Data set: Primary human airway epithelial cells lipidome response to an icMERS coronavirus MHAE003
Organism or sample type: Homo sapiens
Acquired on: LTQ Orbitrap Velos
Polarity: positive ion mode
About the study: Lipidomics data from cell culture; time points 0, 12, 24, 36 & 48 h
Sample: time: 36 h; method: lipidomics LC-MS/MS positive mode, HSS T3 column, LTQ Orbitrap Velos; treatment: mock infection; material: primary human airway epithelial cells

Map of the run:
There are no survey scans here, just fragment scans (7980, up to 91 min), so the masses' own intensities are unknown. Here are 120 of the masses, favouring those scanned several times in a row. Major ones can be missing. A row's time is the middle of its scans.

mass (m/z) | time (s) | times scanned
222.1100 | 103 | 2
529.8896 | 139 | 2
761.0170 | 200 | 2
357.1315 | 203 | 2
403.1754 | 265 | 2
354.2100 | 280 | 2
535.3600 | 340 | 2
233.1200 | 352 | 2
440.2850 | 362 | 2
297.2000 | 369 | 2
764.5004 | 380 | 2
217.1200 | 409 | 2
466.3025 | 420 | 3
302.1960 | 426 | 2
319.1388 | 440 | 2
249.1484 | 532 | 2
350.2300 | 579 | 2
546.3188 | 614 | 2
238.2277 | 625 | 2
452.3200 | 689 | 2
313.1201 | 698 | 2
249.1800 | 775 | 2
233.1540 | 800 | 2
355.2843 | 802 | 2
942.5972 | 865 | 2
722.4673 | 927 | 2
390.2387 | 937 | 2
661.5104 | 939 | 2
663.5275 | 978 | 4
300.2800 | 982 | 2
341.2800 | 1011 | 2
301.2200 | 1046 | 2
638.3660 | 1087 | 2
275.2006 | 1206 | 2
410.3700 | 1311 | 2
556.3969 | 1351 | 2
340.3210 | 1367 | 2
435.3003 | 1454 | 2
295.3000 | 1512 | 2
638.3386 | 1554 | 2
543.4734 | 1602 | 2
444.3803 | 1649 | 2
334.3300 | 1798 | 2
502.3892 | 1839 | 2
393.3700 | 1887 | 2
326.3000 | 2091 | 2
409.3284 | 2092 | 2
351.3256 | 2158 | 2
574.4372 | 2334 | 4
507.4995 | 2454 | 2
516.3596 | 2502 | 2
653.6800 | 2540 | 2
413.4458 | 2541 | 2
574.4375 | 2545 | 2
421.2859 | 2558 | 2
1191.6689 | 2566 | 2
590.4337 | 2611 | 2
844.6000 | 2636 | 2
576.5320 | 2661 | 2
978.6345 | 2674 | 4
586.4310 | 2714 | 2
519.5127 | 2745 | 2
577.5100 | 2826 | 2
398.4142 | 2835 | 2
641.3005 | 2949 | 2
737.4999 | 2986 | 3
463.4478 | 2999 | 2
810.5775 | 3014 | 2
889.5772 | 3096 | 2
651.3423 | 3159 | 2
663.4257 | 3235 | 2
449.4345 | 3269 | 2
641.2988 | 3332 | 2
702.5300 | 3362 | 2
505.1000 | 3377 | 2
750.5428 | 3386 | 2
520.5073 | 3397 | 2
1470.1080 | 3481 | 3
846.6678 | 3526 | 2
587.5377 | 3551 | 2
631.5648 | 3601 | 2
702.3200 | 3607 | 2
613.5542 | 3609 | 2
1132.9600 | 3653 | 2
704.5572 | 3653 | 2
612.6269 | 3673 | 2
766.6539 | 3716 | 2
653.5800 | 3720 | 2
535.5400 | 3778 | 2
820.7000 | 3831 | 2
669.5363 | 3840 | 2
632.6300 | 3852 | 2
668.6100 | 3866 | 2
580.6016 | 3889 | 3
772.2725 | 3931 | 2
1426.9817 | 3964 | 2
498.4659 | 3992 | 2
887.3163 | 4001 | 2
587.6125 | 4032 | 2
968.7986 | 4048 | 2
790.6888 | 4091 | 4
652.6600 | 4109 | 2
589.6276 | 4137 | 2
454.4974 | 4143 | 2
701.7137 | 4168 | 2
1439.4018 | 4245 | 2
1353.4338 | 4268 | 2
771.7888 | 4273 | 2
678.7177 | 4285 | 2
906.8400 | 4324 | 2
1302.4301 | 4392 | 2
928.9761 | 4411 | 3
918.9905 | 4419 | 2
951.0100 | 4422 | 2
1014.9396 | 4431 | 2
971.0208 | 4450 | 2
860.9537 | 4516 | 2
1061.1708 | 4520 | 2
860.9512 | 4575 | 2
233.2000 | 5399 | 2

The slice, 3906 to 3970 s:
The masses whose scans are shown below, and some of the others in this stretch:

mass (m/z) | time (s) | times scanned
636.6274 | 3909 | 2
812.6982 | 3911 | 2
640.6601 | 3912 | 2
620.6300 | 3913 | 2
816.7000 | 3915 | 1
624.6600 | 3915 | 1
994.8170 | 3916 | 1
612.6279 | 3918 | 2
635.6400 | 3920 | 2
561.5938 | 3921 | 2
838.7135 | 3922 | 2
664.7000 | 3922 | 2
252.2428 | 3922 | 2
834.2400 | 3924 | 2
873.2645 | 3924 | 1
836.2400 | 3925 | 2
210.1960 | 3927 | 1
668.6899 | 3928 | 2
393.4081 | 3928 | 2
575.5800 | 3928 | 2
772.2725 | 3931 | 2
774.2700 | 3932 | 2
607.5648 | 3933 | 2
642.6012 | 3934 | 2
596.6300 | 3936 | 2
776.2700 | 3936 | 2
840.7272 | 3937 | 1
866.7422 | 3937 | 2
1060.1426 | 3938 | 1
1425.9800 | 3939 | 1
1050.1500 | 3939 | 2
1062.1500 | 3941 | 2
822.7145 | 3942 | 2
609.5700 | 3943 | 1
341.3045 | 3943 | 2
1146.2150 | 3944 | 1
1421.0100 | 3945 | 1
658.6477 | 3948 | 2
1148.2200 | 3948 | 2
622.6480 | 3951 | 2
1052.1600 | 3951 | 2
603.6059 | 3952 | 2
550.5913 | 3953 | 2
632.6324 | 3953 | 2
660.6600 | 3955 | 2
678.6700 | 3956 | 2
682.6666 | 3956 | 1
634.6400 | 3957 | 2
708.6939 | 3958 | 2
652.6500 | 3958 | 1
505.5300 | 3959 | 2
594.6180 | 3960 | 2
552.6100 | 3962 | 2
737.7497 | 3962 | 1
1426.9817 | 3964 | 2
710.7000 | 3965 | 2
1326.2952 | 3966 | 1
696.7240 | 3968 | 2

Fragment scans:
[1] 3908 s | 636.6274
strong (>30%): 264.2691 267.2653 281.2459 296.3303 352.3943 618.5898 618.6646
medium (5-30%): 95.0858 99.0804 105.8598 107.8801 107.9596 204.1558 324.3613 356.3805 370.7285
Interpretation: Ion formula probably C41H82NO3+.

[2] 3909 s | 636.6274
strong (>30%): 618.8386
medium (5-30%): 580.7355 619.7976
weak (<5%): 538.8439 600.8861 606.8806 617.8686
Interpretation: Ion formula probably C41H82NO3+. A better scan would help confirm this.

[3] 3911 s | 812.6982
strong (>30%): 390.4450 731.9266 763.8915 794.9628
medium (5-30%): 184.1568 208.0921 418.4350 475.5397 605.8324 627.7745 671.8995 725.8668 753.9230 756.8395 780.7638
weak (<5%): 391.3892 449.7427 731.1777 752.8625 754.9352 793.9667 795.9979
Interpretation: Ion formula probably C48H94NO8+. A better scan would help confirm this. Some main peaks are unassigned, so the spectrum may be mixed.

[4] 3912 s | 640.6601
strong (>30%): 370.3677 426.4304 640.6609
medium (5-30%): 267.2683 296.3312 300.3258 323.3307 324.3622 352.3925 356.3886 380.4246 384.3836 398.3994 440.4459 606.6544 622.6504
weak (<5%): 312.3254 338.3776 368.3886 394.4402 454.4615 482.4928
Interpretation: Ion formula probably C41H86NO3+. Estimated probability 0.81.
Annotated peaks: 267.2683: C18H35O+; 296.3312: C20H42N+; 300.3258: C19H42NO+; 323.3307: C22H43O+; 324.3622: C22H46N+; 352.3925: C24H50N+; 356.3886: C23H50NO+; 370.3677: C23H48NO2+; 380.4246: C26H54N+; 384.3836: C24H50NO2+; 398.3994: C25H52NO2+; 426.4304: C27H56NO2+; 440.4459: C28H58NO2+; 622.6504: C41H84NO2+ (H2O lost); 640.6609: C41H86NO3+ (precursor)

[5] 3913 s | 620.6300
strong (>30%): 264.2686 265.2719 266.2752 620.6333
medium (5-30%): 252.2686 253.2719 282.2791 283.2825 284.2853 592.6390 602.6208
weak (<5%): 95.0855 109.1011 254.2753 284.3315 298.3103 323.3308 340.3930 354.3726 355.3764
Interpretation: Likely inorganic or metal-containing ion. A better scan would help confirm this. Estimated probability 0.78.

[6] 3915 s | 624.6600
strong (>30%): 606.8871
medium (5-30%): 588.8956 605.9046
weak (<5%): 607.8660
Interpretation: Likely inorganic or metal-containing ion. A better scan would help confirm this. Estimated probability 0.78.

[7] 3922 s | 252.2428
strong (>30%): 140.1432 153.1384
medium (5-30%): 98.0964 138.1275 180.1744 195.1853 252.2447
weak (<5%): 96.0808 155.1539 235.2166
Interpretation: Likely formula C15H29N3 ([M+H]+, ion C15H30N3+). Estimated probability 0.98.
Annotated peaks: 98.0964: C6H12N+; 138.1275: C9H16N+; 140.1432: C9H18N+; 153.1384: C9H17N2+ (C6H13N lost); 180.1744: C12H22N+ (C3H8N2 lost); 195.1853: C12H23N2+ (C3H7N lost); 252.2447: C15H30N3+ (precursor)

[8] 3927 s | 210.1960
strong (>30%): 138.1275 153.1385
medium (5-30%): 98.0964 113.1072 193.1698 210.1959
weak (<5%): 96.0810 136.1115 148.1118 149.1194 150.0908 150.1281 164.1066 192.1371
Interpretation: Likely formula C12H23N3 ([M+H]+, ion C12H24N3+). Estimated probability 0.85.
Annotated peaks: 96.0810: C6H10N+; 98.0964: C6H12N+; 113.1072: C6H13N2+ (C6H11N lost); 138.1275: C9H16N+ (C3H8N2 lost); 153.1385: C9H17N2+ (C3H7N lost); 193.1698: C12H21N2+ (NH3 lost); 210.1959: C12H24N3+ (precursor)

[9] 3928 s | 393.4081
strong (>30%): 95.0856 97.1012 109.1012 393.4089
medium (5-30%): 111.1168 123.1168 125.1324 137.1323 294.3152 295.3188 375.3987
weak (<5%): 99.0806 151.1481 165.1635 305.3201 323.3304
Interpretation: Likely formula C27H52O ([M+H]+, ion C27H53O+). Estimated probability 0.86.
Candidates for C27H52O [M+H]+, with the chance of each: heptacos-18-en-2-one, CCCCCCCCC=CCCCCCCCCCCCCCCCC(C)=O: 9%; CCCCCCCCC=CCCCCCCCCCCCC(=O)CCCCC (in silico): 4%; heptacos-18-en-10-one, CCCCCCCCC=CCCCCCCCC(=O)CCCCCCCCC: 3%; CCCCCCCCC=CCCCCCCCCCCCCCC(=O)CCC (in silico): 3%; something else: 81%
Annotated peaks: 95.0856: C7H11+; 97.1012: C7H13+; 109.1012: C8H13+; 111.1168: C8H15+; 123.1168: C9H15+; 125.1324: C9H17+; 137.1323: C10H17+; 151.1481: C11H19+; 305.3201: C22H41+ (C5H12O lost); 323.3304: C22H43O+ (C5H10 lost); 375.3987: C27H51+ (H2O lost); 393.4089: C27H53O+ (precursor)

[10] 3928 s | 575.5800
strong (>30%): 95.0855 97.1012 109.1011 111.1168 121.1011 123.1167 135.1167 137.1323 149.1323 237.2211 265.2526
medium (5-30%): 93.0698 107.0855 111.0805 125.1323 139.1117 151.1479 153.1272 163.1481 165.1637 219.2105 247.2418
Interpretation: By mass alone: 165.1637 C12H21+, 163.1481 C12H19+, 151.1479 C11H19+, 149.1323 C11H17+, 137.1323 C10H17+, 135.1167 C10H15+, 125.1323 C9H17+, 123.1167 C9H15+, 121.1011 C9H13+, 111.1168 C8H15+, 109.1011 C8H13+, 107.0855 C8H11+, 97.1012 C7H13+, 95.0855 C7H11+, 93.0698 C7H9+.

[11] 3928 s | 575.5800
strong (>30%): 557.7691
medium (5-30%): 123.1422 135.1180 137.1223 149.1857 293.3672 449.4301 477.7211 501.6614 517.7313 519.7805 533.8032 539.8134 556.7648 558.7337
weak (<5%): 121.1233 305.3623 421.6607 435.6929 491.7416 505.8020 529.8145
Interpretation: Likely inorganic or metal-containing ion. Estimated probability 0.65.

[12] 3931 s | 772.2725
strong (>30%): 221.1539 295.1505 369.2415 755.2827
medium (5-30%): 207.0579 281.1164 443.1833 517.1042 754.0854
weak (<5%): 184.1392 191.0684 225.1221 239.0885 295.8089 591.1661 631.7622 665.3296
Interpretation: Likely siloxane background ion. A better scan would help confirm this. Estimated probability 0.93.

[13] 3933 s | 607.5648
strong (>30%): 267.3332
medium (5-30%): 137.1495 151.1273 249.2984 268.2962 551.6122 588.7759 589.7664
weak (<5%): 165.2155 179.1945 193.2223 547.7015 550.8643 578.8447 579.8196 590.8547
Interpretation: Ion formula C39H75O4+; adduct and structure open. A better scan would help confirm this.

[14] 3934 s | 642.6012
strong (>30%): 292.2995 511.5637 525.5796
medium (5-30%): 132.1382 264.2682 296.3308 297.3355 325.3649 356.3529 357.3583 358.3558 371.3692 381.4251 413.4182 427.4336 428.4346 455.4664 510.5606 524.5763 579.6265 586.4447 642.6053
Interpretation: Ion formula probably C39H80NO5+.

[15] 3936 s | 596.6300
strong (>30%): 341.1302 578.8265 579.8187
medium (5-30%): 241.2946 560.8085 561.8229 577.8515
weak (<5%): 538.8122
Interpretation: Likely inorganic or metal-containing ion. A better scan would help confirm this. Estimated probability 0.78.

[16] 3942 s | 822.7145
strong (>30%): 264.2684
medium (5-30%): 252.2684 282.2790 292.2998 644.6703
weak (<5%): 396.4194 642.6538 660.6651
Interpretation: A weak lead: HexCer 44:1;O2, C50H97NO8, [M+H-H2O]+. Estimated probability 0.51.
Annotated peaks: 252.2684: C17H34N+; 264.2684: C18H34N+; 282.2790: C18H36NO+; 292.2998: C20H38N+; 644.6703: C44H86NO+

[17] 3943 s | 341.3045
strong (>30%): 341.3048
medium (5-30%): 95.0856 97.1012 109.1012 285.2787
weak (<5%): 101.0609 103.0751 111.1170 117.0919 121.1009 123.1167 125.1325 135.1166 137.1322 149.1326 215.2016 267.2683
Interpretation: Ion formula C21H41O3+; adduct and structure open. Estimated probability 1.00. Likely class: Glycerolipids.
Annotated peaks: 95.0856: C7H11+; 97.1012: C7H13+; 103.0751: C5H11O2+; 109.1012: C8H13+; 111.1170: C8H15+; 117.0919: C6H13O2+; 121.1009: C9H13+; 123.1167: C9H15+; 125.1325: C9H17+; 135.1166: C10H15+; 137.1322: C10H17+; 149.1326: C11H17+; 215.2016: C13H27O2+; 267.2683: C18H35O+ (C3H6O2 lost); 285.2787: C18H37O2+ (C3H4O lost); 341.3048: C21H41O3+ (precursor)

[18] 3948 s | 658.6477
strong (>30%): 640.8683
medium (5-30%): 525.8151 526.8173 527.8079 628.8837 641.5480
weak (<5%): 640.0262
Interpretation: Likely inorganic or metal-containing ion. Estimated probability 0.65.

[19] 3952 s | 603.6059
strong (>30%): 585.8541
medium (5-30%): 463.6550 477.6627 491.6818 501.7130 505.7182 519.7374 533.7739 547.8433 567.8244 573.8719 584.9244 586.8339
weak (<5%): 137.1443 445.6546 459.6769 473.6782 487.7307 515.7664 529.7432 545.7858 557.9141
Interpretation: Likely inorganic or metal-containing ion. Estimated probability 0.65.

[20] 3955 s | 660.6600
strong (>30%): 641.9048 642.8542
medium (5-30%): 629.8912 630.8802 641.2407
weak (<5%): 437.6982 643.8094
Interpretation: Likely inorganic or metal-containing ion. A better scan would help confirm this. Estimated probability 0.78.

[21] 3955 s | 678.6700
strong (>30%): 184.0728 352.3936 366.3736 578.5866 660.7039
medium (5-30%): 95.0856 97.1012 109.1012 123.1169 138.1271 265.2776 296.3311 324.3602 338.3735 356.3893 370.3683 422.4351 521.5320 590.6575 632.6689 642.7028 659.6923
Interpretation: By mass alone: 138.1271 C9H16N+, 123.1169 C9H15+, 109.1012 C8H13+, 97.1012 C7H13+, 95.0856 C7H11+.

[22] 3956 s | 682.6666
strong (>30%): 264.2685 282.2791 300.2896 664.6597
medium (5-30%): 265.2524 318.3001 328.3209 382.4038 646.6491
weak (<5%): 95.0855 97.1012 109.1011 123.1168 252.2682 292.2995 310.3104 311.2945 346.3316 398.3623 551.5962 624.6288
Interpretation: Likely formula C43H87NO4 ([M+H]+, ion C43H88NO4+). Estimated probability 0.99. Likely class: Sphingolipids.
Annotated peaks: 95.0855: C7H11+; 264.2685: C18H34N+; 265.2524: C18H33O+; 282.2791: C18H36NO+; 300.2896: C18H38NO2+; 310.3104: C20H40NO+; 311.2945: C20H39O2+; 318.3001: C18H40NO3+; 328.3209: C20H42NO2+; 382.4038: C25H52NO+; 646.6491: C43H84NO2+ (2 H2O lost); 664.6597: C43H86NO3+ (H2O lost)

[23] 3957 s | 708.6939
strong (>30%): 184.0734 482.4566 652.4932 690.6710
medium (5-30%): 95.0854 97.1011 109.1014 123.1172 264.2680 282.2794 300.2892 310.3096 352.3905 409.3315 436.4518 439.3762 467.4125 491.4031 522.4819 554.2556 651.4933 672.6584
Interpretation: By mass alone: 123.1172 C9H15+, 109.1014 C8H13+, 97.1011 C7H13+, 95.0854 C7H11+.

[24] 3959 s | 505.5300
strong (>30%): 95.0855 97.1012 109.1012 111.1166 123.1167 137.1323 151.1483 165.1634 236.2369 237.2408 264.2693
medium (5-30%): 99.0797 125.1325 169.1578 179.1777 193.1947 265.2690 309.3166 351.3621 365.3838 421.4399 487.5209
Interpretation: Likely formula C35H68O ([M+H]+, ion C35H69O+). Estimated probability 0.86.
Candidates for C35H68O [M+H]+, with the chance of each: pentatriacont-26-en-2-one, CCCCCCCCC=CCCCCCCCCCCCCCCCCCCCCCCCC(C)=O: 7%; pentatriacont-9-en-18-one, CCCCCCCCC=CCCCCCCCC(=O)CCCCCCCCCCCCCCCCC: 6%; something else: 87%
Annotated peaks: 95.0855: C7H11+; 97.1012: C7H13+; 99.0797: C6H11O+; 109.1012: C8H13+; 111.1166: C8H15+; 123.1167: C9H15+; 125.1325: C9H17+; 137.1323: C10H17+; 151.1483: C11H19+; 165.1634: C12H21+; 169.1578: C11H21O+; 193.1947: C14H25+; 309.3166: C21H41O+; 351.3621: C24H47O+; 421.4399: C29H57O+ (C6H12 lost); 487.5209: C35H67+ (H2O lost)

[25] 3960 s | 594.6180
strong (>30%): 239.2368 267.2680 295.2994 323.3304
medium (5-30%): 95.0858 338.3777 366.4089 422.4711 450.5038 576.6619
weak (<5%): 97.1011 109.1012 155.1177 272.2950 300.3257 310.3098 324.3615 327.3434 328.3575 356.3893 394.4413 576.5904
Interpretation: Formula candidates: C39H80NO2+ 0.82. If right, neutral C39H79NO2, [M+H]+. Under C39H80NO2+: fragment formulas: 450.5038 C31H64N+, 422.4711 C29H60N+, 394.4413 C27H56N+, 366.4089 C25H52N+, 356.3893 C23H50NO+, 338.3777 C23H48N+, 328.3575 C21H46NO+, 323.3304 C22H43O+, 300.3257 C19H42NO+, 295.2994 C20H39O+, 267.2680 C18H35O+, 239.2368 C16H31O+, 95.0858 C7H11+.

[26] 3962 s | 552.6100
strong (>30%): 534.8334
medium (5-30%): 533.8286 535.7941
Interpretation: Likely inorganic or metal-containing ion. Estimated probability 0.80.

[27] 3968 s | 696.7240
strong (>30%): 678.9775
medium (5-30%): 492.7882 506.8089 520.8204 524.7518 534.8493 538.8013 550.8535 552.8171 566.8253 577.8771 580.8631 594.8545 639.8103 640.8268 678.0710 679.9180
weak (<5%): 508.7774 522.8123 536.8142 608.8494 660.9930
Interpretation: Likely inorganic or metal-containing ion. Estimated probability 0.65.

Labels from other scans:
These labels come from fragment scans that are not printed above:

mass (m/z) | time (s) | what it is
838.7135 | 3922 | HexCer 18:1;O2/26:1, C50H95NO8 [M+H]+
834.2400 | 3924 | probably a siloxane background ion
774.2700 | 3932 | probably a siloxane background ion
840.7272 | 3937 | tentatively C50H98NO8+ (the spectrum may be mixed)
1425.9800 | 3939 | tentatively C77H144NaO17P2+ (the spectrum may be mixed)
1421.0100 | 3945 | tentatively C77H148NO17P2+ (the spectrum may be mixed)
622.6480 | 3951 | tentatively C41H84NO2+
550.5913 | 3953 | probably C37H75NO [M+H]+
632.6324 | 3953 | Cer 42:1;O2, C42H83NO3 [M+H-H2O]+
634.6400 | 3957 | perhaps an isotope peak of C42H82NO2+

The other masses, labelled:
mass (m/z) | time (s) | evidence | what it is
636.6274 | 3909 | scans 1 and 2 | tentatively C41H82NO3+
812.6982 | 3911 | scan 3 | tentatively C48H94NO8+ (the spectrum may be mixed)
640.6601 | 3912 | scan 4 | tentatively C41H86NO3+
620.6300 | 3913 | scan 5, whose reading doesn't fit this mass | not assigned
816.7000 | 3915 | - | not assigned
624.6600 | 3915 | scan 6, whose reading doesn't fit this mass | not assigned
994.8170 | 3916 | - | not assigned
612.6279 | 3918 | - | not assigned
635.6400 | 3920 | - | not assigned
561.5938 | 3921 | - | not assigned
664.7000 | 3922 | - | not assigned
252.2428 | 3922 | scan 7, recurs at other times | probably C15H29N3 [M+H]+ (perhaps background, or a peak's tail)
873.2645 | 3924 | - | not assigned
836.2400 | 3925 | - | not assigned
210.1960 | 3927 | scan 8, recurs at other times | probably C12H23N3 [M+H]+ (perhaps background, or a peak's tail)
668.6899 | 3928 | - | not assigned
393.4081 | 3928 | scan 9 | probably C27H52O [M+H]+
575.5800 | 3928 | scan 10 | not assigned
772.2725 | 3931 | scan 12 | probably a siloxane background ion
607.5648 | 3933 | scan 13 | probably C39H75O4+
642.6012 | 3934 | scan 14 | tentatively C39H80NO5+
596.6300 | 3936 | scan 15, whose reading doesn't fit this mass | not assigned
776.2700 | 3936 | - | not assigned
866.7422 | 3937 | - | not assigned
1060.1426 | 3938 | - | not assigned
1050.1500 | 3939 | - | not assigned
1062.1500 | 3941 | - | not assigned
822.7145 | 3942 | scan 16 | tentatively HexCer 44:1;O2, C50H97NO8 [M+H-H2O]+
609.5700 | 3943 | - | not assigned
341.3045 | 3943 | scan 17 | C21H41O3+
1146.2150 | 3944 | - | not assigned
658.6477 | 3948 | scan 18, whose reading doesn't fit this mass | not assigned
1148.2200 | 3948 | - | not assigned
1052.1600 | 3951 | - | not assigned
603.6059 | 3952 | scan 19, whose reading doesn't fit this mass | not assigned
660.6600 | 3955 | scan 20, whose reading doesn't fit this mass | not assigned
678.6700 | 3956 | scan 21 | not assigned
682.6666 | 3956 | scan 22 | probably C43H87NO4 [M+H]+
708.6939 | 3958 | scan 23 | not assigned
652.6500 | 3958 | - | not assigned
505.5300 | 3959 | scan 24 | probably C35H68O [M+H]+
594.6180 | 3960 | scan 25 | not assigned
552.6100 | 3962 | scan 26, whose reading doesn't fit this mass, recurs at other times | not assigned (perhaps background, or a peak's tail)
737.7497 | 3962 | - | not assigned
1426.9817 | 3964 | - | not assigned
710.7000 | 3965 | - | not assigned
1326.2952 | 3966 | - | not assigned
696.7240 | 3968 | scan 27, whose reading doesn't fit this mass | not assigned